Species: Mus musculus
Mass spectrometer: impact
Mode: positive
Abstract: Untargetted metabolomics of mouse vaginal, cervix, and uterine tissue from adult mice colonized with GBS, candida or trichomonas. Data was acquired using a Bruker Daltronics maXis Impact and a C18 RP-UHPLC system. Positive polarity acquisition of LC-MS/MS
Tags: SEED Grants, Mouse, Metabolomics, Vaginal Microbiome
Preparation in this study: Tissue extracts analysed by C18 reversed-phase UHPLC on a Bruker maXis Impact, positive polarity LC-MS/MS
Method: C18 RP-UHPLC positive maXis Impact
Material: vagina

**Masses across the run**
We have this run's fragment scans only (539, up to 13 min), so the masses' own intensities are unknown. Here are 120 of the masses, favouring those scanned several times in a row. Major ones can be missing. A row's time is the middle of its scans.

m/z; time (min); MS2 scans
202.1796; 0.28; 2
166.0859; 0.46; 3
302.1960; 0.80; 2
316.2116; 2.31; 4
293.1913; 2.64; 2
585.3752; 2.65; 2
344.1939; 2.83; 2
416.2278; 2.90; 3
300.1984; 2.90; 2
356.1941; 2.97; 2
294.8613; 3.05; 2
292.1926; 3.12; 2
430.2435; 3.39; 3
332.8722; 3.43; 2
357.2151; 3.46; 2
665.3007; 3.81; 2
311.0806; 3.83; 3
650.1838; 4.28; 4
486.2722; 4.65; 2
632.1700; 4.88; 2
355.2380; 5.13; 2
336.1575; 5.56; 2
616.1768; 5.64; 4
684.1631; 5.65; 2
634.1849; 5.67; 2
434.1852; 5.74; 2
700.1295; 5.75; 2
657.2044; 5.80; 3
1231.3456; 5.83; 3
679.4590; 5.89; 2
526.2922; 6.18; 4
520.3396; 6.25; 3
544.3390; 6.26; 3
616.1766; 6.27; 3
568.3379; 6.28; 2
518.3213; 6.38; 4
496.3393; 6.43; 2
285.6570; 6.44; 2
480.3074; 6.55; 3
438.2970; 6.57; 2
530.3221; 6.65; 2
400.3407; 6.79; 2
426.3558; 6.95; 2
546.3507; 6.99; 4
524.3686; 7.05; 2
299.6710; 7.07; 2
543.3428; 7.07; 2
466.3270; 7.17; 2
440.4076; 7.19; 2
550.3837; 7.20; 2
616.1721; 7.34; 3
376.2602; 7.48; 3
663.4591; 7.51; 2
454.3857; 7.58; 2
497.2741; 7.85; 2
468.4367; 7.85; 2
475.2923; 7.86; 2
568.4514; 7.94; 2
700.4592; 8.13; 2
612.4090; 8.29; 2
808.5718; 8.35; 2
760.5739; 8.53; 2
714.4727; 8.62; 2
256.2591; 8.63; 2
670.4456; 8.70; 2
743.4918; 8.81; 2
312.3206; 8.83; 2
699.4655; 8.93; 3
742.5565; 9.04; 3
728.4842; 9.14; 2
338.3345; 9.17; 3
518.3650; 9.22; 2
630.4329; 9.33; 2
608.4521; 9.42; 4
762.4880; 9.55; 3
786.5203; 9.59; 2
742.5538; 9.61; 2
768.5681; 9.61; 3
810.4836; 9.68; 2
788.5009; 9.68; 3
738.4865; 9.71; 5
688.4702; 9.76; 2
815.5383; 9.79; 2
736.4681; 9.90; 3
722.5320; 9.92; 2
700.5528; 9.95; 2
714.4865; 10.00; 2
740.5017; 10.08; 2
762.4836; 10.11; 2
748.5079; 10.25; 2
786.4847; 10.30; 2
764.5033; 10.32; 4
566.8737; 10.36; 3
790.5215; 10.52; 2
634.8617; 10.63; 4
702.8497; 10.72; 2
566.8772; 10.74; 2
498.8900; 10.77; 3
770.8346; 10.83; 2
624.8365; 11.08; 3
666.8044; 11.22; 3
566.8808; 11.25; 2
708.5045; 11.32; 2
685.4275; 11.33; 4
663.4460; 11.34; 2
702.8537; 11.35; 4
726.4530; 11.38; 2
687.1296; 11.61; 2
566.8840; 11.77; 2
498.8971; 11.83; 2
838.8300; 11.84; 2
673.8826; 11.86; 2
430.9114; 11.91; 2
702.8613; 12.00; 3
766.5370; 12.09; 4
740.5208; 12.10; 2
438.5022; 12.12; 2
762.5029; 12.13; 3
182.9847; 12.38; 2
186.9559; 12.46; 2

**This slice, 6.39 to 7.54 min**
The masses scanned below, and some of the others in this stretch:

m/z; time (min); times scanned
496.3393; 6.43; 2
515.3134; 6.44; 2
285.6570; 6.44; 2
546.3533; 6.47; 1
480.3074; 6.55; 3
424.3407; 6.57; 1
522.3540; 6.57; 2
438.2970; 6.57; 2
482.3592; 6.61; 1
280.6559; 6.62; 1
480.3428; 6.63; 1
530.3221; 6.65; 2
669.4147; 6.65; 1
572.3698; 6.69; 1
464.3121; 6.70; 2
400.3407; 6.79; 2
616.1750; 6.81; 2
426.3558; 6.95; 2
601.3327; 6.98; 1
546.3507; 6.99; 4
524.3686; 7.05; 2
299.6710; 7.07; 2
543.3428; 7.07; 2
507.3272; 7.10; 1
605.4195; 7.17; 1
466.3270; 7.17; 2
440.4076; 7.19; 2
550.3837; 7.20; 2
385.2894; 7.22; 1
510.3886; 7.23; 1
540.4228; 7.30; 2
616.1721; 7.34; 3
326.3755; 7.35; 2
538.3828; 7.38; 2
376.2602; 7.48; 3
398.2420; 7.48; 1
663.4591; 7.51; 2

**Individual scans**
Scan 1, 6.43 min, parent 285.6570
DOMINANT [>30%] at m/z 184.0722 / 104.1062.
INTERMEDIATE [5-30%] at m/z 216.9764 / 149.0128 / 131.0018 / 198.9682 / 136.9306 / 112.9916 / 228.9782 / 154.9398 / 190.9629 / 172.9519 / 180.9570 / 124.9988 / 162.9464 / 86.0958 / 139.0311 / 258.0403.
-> Reads as inorganic or metal-containing ion. This scan alone may not settle the call. (p = 0.78)

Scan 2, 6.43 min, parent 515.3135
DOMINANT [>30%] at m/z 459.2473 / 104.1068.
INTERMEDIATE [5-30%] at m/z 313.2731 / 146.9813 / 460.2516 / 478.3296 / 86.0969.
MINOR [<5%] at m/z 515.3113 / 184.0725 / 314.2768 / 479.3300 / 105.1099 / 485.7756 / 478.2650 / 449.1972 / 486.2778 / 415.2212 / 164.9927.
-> Low-mass fragments fit 104.1068 C5H14NO+, 86.0969 C5H12N+. No formula scored well. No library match.

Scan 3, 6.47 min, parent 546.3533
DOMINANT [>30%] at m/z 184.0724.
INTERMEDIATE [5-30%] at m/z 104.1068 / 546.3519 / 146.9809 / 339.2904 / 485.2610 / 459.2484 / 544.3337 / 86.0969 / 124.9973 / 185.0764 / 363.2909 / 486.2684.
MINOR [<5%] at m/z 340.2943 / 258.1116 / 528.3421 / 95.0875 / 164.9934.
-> Probably LPC 20:3, C28H52NO7P, as [M+H]+. (p = 0.71).
Fragment ions:
- 86.0969 = C5H12N+
- 104.1068 = C5H14NO+
- 184.0724 = C5H15NO4P+
- 258.1116 = C15H16NO3+
- 339.2904 = C21H39O3+
- 459.2484 = C23H40O7P+ (C5H13N lost)
- 546.3519 = precursor

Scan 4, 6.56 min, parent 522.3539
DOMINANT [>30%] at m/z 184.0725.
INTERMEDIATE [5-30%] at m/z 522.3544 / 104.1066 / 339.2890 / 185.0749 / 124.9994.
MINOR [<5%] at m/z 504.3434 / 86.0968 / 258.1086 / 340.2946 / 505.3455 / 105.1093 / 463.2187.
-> Fragments are those of a lysophosphatidylcholine. Mass fits LPC 18:1, C26H52NO7P, as [M+H]+.
Fragment ions:
- 104.1066 = C5H14NO+
- 124.9994 = C2H6O4P+
- 184.0725 = C5H15NO4P+
- 339.2890 = C21H39O3+
- 504.3434 = C26H51NO6P+ (H2O lost)
- 522.3544 = precursor

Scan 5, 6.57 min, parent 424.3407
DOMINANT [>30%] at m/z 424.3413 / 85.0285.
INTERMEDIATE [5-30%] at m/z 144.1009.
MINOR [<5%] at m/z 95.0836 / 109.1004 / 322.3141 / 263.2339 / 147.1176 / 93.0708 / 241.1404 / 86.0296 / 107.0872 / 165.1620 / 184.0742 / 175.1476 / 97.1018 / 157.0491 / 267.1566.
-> [M]+ of CAR 18:2, C25H46NO4. (p = 0.91).
Fragment ions:
- 85.0285 = C4H5O2+
- 109.1004 = C8H13+
- 144.1009 = C7H14NO2+
- 263.2339 = C18H31O+
- 424.3413 = precursor

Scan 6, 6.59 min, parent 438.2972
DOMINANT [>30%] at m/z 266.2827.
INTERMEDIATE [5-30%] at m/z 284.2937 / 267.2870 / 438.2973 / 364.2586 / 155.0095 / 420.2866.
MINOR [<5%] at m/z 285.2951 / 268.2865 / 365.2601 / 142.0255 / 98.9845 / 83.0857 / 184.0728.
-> [M+H]+ of LPE O-16:1, C21H44NO6P; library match, given at the level the spectrum supports. The chain is known only by its carbons and double bonds.
Fragment ions:
- 83.0857 = C6H11+
- 98.9845 = H4O4P+
- 142.0255 = C2H9NO4P+
- 155.0095 = C3H8O5P+
- 266.2827 = C18H36N+
- 284.2937 = C18H38NO+
- 364.2586 = C18H39NO4P+ (C3H6O2 lost)
- 420.2866 = C21H43NO5P+ (H2O lost)
- 438.2973 = precursor

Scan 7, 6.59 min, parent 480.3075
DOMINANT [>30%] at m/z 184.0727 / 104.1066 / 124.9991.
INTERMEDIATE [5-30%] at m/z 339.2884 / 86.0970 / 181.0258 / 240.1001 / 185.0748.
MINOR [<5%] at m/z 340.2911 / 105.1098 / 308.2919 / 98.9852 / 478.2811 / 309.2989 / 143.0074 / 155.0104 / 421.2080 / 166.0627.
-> Ion formula C23H47NO7P+; adduct and structure open. (p = 1.00). Class: Glycerophospholipids.
Fragment ions:
- 86.0970 = C5H12N+
- 104.1066 = C5H14NO+
- 124.9991 = C2H6O4P+
- 181.0258 = C5H10O5P+
- 184.0727 = C5H15NO4P+
- 339.2884 = C21H39O3+

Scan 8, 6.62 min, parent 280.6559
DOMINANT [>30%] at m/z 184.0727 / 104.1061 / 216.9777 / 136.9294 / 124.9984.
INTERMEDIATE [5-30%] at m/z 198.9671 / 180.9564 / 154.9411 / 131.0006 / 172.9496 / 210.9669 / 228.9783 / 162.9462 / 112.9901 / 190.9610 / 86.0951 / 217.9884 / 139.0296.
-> Reads as inorganic or metal-containing ion. This scan alone may not settle the call. (p = 0.62)

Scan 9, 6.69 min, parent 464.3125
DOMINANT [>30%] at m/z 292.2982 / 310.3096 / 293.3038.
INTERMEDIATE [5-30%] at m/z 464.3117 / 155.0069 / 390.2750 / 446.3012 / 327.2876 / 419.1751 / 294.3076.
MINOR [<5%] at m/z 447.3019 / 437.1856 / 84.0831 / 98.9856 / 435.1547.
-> Likely formula C23H46NO6P ([M+H]+, ion C23H47NO6P+). (p = 0.98). Class: Glycerophospholipids.
Structure candidates for C23H46NO6P [M+H]+, most likely first:
- CCCCCC=CCC=CCCCCCCCCNCCOP(=O)(O)OCC(O)CO (in silico) 0.14
- something else 0.86
Fragment ions:
- 292.2982 = C20H38N+
- 310.3096 = C20H40NO+
- 327.2876 = C20H39O3+
- 390.2750 = C20H41NO4P+ (C3H6O2 lost)
- 446.3012 = C23H45NO5P+ (H2O lost)
- 464.3117 = precursor

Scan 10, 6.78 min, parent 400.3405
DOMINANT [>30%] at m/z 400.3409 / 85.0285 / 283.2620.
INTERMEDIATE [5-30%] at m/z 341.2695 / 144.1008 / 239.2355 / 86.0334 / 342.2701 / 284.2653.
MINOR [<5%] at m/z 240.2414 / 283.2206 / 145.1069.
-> acylcarnitine; CAR 16:0; C23H45NO4; [M+H]+. The spectrum gives chain length, not branching or attachment site.
Fragment ions:
- 85.0285 = C4H5O2+
- 144.1008 = C7H14NO2+
- 239.2355 = C16H31O+
- 283.2620 = C18H35O2+
- 341.2695 = C20H37O4+ (C3H9N lost)
- 400.3409 = precursor

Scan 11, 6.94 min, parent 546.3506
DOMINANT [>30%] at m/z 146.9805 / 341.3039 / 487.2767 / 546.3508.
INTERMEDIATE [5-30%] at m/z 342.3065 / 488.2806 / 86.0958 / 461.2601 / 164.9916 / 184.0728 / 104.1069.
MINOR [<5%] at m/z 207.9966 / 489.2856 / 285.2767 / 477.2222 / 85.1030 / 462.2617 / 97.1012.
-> [M+Na]+ of C26H54NO7P. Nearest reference: LPC 18:0; the fit is partial. Compound class: lysophosphatidylcholine.
Fragment ions:
- 104.1069 = C5H14NO+
- 146.9805 = C2H5NaO4P+
- 341.3039 = C21H41O3+
- 487.2767 = C23H45NaO7P+ (C3H9N lost)
- 546.3508 = precursor

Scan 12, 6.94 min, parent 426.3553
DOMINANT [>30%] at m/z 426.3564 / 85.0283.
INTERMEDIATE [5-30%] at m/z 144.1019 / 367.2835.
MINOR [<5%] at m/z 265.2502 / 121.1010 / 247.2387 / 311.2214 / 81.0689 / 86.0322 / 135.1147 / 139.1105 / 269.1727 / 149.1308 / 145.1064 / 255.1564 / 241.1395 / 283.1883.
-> C25H47NO4, seen as [M+H]+: CAR 18:1. The chain is known only by its carbons and double bonds.
Fragment ions:
- 85.0283 = C4H5O2+
- 144.1019 = C7H14NO2+
- 255.1564 = C14H23O4+
- 265.2502 = C18H33O+
- 269.1727 = C15H25O4+
- 283.1883 = C16H27O4+
- 311.2214 = C18H31O4+
- 367.2835 = C22H39O4+ (C3H9N lost)
- 426.3564 = precursor

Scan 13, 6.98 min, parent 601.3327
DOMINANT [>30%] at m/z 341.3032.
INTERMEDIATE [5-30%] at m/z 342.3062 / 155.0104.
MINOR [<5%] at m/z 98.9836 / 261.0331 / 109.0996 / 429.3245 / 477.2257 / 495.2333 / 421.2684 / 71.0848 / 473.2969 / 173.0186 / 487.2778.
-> Probably LPI 18:0, C27H53O12P, as [M+H]+. (p = 0.77).
Fragment ions:
- 98.9836 = H4O4P+
- 155.0104 = C3H8O5P+
- 341.3032 = C21H41O3+

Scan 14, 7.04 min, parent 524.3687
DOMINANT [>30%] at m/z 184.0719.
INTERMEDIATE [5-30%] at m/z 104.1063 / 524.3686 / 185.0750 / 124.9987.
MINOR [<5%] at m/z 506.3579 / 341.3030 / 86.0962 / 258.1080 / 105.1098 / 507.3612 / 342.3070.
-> Appears at about the same time as scan 11, and together they fit one molecule, C26H54NO7P, as [M+Na]+ there and [M+H]+ here. [M+H]+ of LPC 18:0, C26H54NO7P (rule-based lipid annotation).
Fragment ions:
- 86.0962 = C5H12N+
- 104.1063 = C5H14NO+
- 124.9987 = C2H6O4P+
- 184.0719 = C5H15NO4P+
- 341.3030 = C21H41O3+
- 506.3579 = C26H53NO6P+ (H2O lost)
- 524.3686 = precursor

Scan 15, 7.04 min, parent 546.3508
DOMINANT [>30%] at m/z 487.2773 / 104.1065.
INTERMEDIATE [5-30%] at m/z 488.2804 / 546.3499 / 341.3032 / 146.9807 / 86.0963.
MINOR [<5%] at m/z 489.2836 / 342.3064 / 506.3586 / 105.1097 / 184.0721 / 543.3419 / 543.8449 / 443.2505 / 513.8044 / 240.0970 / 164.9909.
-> Elutes with scan 14, and the two masses fit one molecule, C26H54NO7P, as [M+H]+ there and [M+Na]+ here. Lipid LPC 18:0 (C26H54NO7P, [M+Na]+), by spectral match. The spectrum gives chain length, not branching or attachment site.
Fragment ions:
- 86.0963 = C5H12N+
- 104.1065 = C5H14NO+
- 146.9807 = C2H5NaO4P+
- 341.3032 = C21H41O3+
- 487.2773 = C23H45NaO7P+ (C3H9N lost)

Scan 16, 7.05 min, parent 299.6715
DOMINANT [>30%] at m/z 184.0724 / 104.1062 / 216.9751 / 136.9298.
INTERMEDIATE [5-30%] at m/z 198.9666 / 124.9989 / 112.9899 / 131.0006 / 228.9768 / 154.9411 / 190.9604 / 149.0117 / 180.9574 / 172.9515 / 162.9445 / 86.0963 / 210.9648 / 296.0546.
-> Low-mass fragments fit 86.0963 C5H12N+. No formula scored well. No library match.

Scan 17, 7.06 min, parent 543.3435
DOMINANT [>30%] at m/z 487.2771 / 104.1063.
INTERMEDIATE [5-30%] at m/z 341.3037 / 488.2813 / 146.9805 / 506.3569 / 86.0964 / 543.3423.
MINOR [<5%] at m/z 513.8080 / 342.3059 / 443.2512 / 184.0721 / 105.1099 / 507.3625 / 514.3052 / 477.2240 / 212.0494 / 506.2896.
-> Best ion formula, uncertain: C24H52N2O9P+. Another ion of the same compound would help confirm this. (p = 0.54).
Fragment ions:
- 86.0964 = C5H12N+
- 104.1063 = C5H14NO+
- 341.3037 = C21H41O3+
- 487.2771 = C20H44N2O9P+ (C4H8 lost)
- 543.3423 = precursor

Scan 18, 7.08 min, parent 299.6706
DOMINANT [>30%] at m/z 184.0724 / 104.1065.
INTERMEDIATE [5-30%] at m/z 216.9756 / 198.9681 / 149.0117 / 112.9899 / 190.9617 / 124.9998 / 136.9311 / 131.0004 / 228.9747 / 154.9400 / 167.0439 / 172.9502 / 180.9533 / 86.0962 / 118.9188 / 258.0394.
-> Low-mass fragments fit 86.0962 C5H12N+. No formula scored well. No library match.

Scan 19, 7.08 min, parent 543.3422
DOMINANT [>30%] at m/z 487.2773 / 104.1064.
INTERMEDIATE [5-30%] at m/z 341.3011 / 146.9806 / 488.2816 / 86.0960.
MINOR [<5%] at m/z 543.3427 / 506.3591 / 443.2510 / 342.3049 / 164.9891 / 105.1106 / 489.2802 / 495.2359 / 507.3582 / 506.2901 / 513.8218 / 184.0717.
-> A weak lead: LPS 18:0, C24H48NO9P, [M+NH4]+. Another ion of the same compound would help confirm this. (p = 0.65).
Fragment ions:
- 86.0960 = C5H12N+
- 104.1064 = C5H14NO+
- 341.3011 = C21H41O3+
- 487.2773 = C20H44N2O9P+ (C4H8 lost)
- 543.3427 = precursor

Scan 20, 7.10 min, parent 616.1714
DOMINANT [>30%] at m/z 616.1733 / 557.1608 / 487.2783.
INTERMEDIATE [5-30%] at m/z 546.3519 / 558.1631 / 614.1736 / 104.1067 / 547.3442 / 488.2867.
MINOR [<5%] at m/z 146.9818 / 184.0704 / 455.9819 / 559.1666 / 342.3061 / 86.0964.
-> Low-mass fragments fit 104.1067 C5H14NO+, 86.0964 C5H12N+. No formula scored well. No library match.

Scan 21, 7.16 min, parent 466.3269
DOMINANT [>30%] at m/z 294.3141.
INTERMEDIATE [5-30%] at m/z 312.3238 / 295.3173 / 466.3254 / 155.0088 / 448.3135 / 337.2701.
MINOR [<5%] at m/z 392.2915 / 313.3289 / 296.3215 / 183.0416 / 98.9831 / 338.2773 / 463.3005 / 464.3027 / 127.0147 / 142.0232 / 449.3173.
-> Likely formula C23H48NO6P ([M+H]+, ion C23H49NO6P+). (p = 0.98).
Structure candidates for C23H48NO6P [M+H]+, most likely first:
- CCCCCCCCC=CCCCCCCCCNCCOP(=O)(O)OCC(O)CO (in silico) 0.09
- something else 0.91
Fragment ions:
- 155.0088 = C3H8O5P+
- 294.3141 = C20H40N+
- 312.3238 = C20H42NO+
- 337.2701 = C21H37O3+
- 392.2915 = C20H43NO4P+ (C3H6O2 lost)
- 448.3135 = C23H47NO5P+ (H2O lost)
- 466.3254 = precursor

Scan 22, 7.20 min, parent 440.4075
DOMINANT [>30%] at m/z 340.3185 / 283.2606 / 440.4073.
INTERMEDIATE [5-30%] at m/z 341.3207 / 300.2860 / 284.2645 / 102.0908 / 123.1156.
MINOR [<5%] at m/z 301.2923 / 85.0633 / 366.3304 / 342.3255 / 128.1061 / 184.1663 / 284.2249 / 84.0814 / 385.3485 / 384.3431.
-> Likely formula C27H53NO3 ([M+H]+, ion C27H54NO3+). (p = 0.94).
Structure candidates for C27H53NO3 [M+H]+, most likely first:
- CCCCCCCCCCCCCCCC(=O)OCCN1C(C)(C)CC(O)CC1(C)C (in silico) 0.20
- something else 0.80
Fragment ions:
- 102.0908 = C5H12NO+
- 123.1156 = C9H15+
- 283.2606 = C18H35O2+
- 340.3185 = C21H42NO2+
- 440.4073 = precursor

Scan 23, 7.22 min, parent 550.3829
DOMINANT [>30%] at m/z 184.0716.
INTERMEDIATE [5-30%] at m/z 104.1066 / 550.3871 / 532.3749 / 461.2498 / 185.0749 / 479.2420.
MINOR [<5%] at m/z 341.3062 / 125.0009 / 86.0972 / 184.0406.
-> [M+H]+ of LPC 20:1, C28H56NO7P (rule-based lipid annotation). The chain is known only by its carbons and double bonds.
Fragment ions:
- 86.0972 = C5H12N+
- 104.1066 = C5H14NO+
- 184.0716 = C5H15NO4P+
- 341.3062 = C21H41O3+
- 532.3749 = C28H55NO6P+ (H2O lost)
- 550.3871 = precursor

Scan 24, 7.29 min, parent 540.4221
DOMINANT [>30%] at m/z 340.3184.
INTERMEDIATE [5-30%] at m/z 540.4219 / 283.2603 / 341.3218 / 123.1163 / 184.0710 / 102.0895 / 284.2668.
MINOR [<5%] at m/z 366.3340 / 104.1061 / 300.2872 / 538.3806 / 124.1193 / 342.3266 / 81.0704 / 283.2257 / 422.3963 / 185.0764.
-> Likely formula C31H57NO6 ([M+H]+, ion C31H58NO6+). (p = 0.81). Class: Fatty Acyls.
Structure candidates for C31H57NO6 [M+H]+, most likely first:
- CCCCCCCCCCCCCCCC(=O)OCCN1C(C)(C)CC(OC(=O)CCC(=O)O)CC1(C)C (in silico) 0.23
- something else 0.77
Fragment ions:
- 123.1163 = C9H15+
- 283.2603 = C18H35O2+
- 340.3184 = C21H42NO2+
- 366.3340 = C23H44NO2+
- 540.4219 = precursor

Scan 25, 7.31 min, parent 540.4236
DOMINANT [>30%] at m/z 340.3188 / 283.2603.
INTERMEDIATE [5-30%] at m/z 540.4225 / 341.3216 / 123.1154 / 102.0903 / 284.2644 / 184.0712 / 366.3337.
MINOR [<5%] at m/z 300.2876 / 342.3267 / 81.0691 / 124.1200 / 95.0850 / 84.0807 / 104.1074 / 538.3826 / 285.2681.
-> Likely formula C31H57NO6 ([M+H]+, ion C31H58NO6+). (p = 0.81). Class: Fatty Acyls.
Structure candidates for C31H57NO6 [M+H]+, most likely first:
- CCCCCCCCCCCCCCCC(=O)OCCN1C(C)(C)CC(OC(=O)CCC(=O)O)CC1(C)C (in silico) 0.23
- something else 0.77
Fragment ions:
- 102.0903 = C5H12NO+
- 123.1154 = C9H15+
- 283.2603 = C18H35O2+
- 340.3188 = C21H42NO2+
- 366.3337 = C23H44NO2+
- 540.4225 = precursor

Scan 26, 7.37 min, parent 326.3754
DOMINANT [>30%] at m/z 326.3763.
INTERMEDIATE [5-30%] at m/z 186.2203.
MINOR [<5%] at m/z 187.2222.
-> Ion formula C22H48N+; adduct and structure open. (p = 0.95). Class: Organonitrogen compounds. This scan alone may not settle the call.
Fragment ions:
- 186.2203 = C12H28N+
- 326.3763 = precursor

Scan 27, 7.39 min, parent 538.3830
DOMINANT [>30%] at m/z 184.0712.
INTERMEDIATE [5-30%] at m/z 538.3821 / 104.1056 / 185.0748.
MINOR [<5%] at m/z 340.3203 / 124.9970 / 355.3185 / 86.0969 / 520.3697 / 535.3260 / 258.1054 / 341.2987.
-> Level 3: LPC 19:0 | C27H56NO7P | [M+H]+.
Fragment ions:
- 86.0969 = C5H12N+
- 104.1056 = C5H14NO+
- 184.0712 = C5H15NO4P+
- 340.3203 = C21H42NO2+
- 355.3185 = C22H43O3+
- 538.3821 = precursor

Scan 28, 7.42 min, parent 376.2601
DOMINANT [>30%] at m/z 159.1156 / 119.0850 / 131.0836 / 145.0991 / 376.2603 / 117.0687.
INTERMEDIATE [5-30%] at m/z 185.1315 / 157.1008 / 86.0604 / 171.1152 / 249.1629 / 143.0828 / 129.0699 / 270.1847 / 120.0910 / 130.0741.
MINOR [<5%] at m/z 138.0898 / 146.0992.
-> Likely formula C26H33NO ([M+H]+, ion C26H34NO+). (p = 0.87).
Fragment ions:
- 86.0604 = C4H8NO+
- 117.0687 = C9H9+
- 119.0850 = C9H11+
- 129.0699 = C10H9+
- 138.0898 = C8H12NO+
- 157.1008 = C12H13+
- 159.1156 = C12H15+
- 171.1152 = C13H15+
- 185.1315 = C14H17+
- 249.1629 = C19H21+
- 270.1847 = C18H24NO+
- 376.2603 = precursor

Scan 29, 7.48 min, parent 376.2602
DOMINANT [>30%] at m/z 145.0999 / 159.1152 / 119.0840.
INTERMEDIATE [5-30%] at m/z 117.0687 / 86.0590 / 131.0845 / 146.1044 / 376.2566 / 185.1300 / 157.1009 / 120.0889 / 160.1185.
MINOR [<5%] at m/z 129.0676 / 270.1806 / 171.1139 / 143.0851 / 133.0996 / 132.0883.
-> Likely formula C26H33NO ([M+H]+, ion C26H34NO+). (p = 0.88).
Fragment ions:
- 86.0590 = C4H8NO+
- 117.0687 = C9H9+
- 119.0840 = C9H11+
- 131.0845 = C10H11+
- 145.0999 = C11H13+
- 157.1009 = C12H13+
- 159.1152 = C12H15+

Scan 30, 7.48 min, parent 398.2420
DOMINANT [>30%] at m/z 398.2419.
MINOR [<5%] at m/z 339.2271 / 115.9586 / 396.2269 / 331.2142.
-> Comes out with scan 28, and together they fit one molecule, C26H33NO, as [M+H]+ there and [M+Na]+ here. So this ion is probably C26H33NNaO+.

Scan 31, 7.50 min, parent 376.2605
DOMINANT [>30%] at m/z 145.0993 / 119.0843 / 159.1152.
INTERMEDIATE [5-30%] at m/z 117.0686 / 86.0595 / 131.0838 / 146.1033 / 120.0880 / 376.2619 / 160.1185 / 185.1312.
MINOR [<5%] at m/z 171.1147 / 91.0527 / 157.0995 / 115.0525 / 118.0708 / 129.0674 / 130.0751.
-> Likely formula C26H33NO ([M+H]+, ion C26H34NO+). (p = 0.88).
Fragment ions:
- 86.0595 = C4H8NO+
- 117.0686 = C9H9+
- 119.0843 = C9H11+
- 131.0838 = C10H11+
- 145.0993 = C11H13+
- 159.1152 = C12H15+
- 185.1312 = C14H17+
- 376.2619 = precursor

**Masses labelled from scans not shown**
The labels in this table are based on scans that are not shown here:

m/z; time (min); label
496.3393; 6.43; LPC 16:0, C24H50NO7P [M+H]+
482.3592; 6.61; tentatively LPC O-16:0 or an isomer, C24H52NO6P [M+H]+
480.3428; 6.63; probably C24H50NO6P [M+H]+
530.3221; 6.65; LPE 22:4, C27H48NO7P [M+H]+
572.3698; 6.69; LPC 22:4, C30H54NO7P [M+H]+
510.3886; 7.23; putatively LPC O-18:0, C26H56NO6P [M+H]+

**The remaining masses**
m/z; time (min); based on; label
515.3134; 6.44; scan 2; unlabelled
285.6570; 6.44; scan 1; probably an inorganic or metal-containing ion
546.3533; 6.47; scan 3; likely LPC 20:3, C28H52NO7P [M+H]+
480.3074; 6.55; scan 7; C23H47NO7P+
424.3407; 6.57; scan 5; CAR 18:2, C25H46NO4 [M]+
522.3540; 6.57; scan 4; LPC 18:1, C26H52NO7P [M+H]+
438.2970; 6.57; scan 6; putatively LPE O-16:1, C21H44NO6P [M+H]+
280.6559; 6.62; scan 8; probably an inorganic or metal-containing ion
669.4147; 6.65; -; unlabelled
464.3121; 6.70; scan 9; probably C23H46NO6P [M+H]+
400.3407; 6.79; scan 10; CAR 16:0, C23H45NO4 [M+H]+
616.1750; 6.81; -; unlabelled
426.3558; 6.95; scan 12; putatively CAR 18:1, C25H47NO4 [M+H]+
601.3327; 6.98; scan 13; likely LPI 18:0, C27H53O12P [M+H]+
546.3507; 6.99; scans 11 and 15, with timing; probably [M+Na]+ of the molecule that gives 524.3686 (LPC 18:0)
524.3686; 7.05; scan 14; LPC 18:0, C26H54NO7P [M+H]+
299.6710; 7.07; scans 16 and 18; unlabelled
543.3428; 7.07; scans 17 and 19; tentatively LPS 18:0, C24H48NO9P [M+NH4]+
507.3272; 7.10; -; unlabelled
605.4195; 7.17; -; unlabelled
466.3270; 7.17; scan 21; probably C23H48NO6P [M+H]+
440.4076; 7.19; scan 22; probably C27H53NO3 [M+H]+
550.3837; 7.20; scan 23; LPC 20:1, C28H56NO7P [M+H]+
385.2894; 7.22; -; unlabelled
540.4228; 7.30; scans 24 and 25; probably C31H57NO6 [M+H]+
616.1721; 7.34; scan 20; unlabelled
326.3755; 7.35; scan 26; probably C22H48N+
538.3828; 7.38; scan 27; LPC 19:0, C27H56NO7P [M+H]+
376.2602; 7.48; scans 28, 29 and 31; probably C26H33NO [M+H]+
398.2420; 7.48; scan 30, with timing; probably [M+Na]+ of the molecule that gives 376.2602 (C26H33NO)
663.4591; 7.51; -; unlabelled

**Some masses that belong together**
- At 7.05 min, 2 masses probably come from one molecule, LPC 18:0 (C26H54NO7P): 524.3686 [M+H]+ and 546.3507 [M+Na]+.
- At 7.48 min, 2 masses probably come from one molecule, C26H33NO: 376.2602 [M+H]+ and 398.2420 [M+Na]+.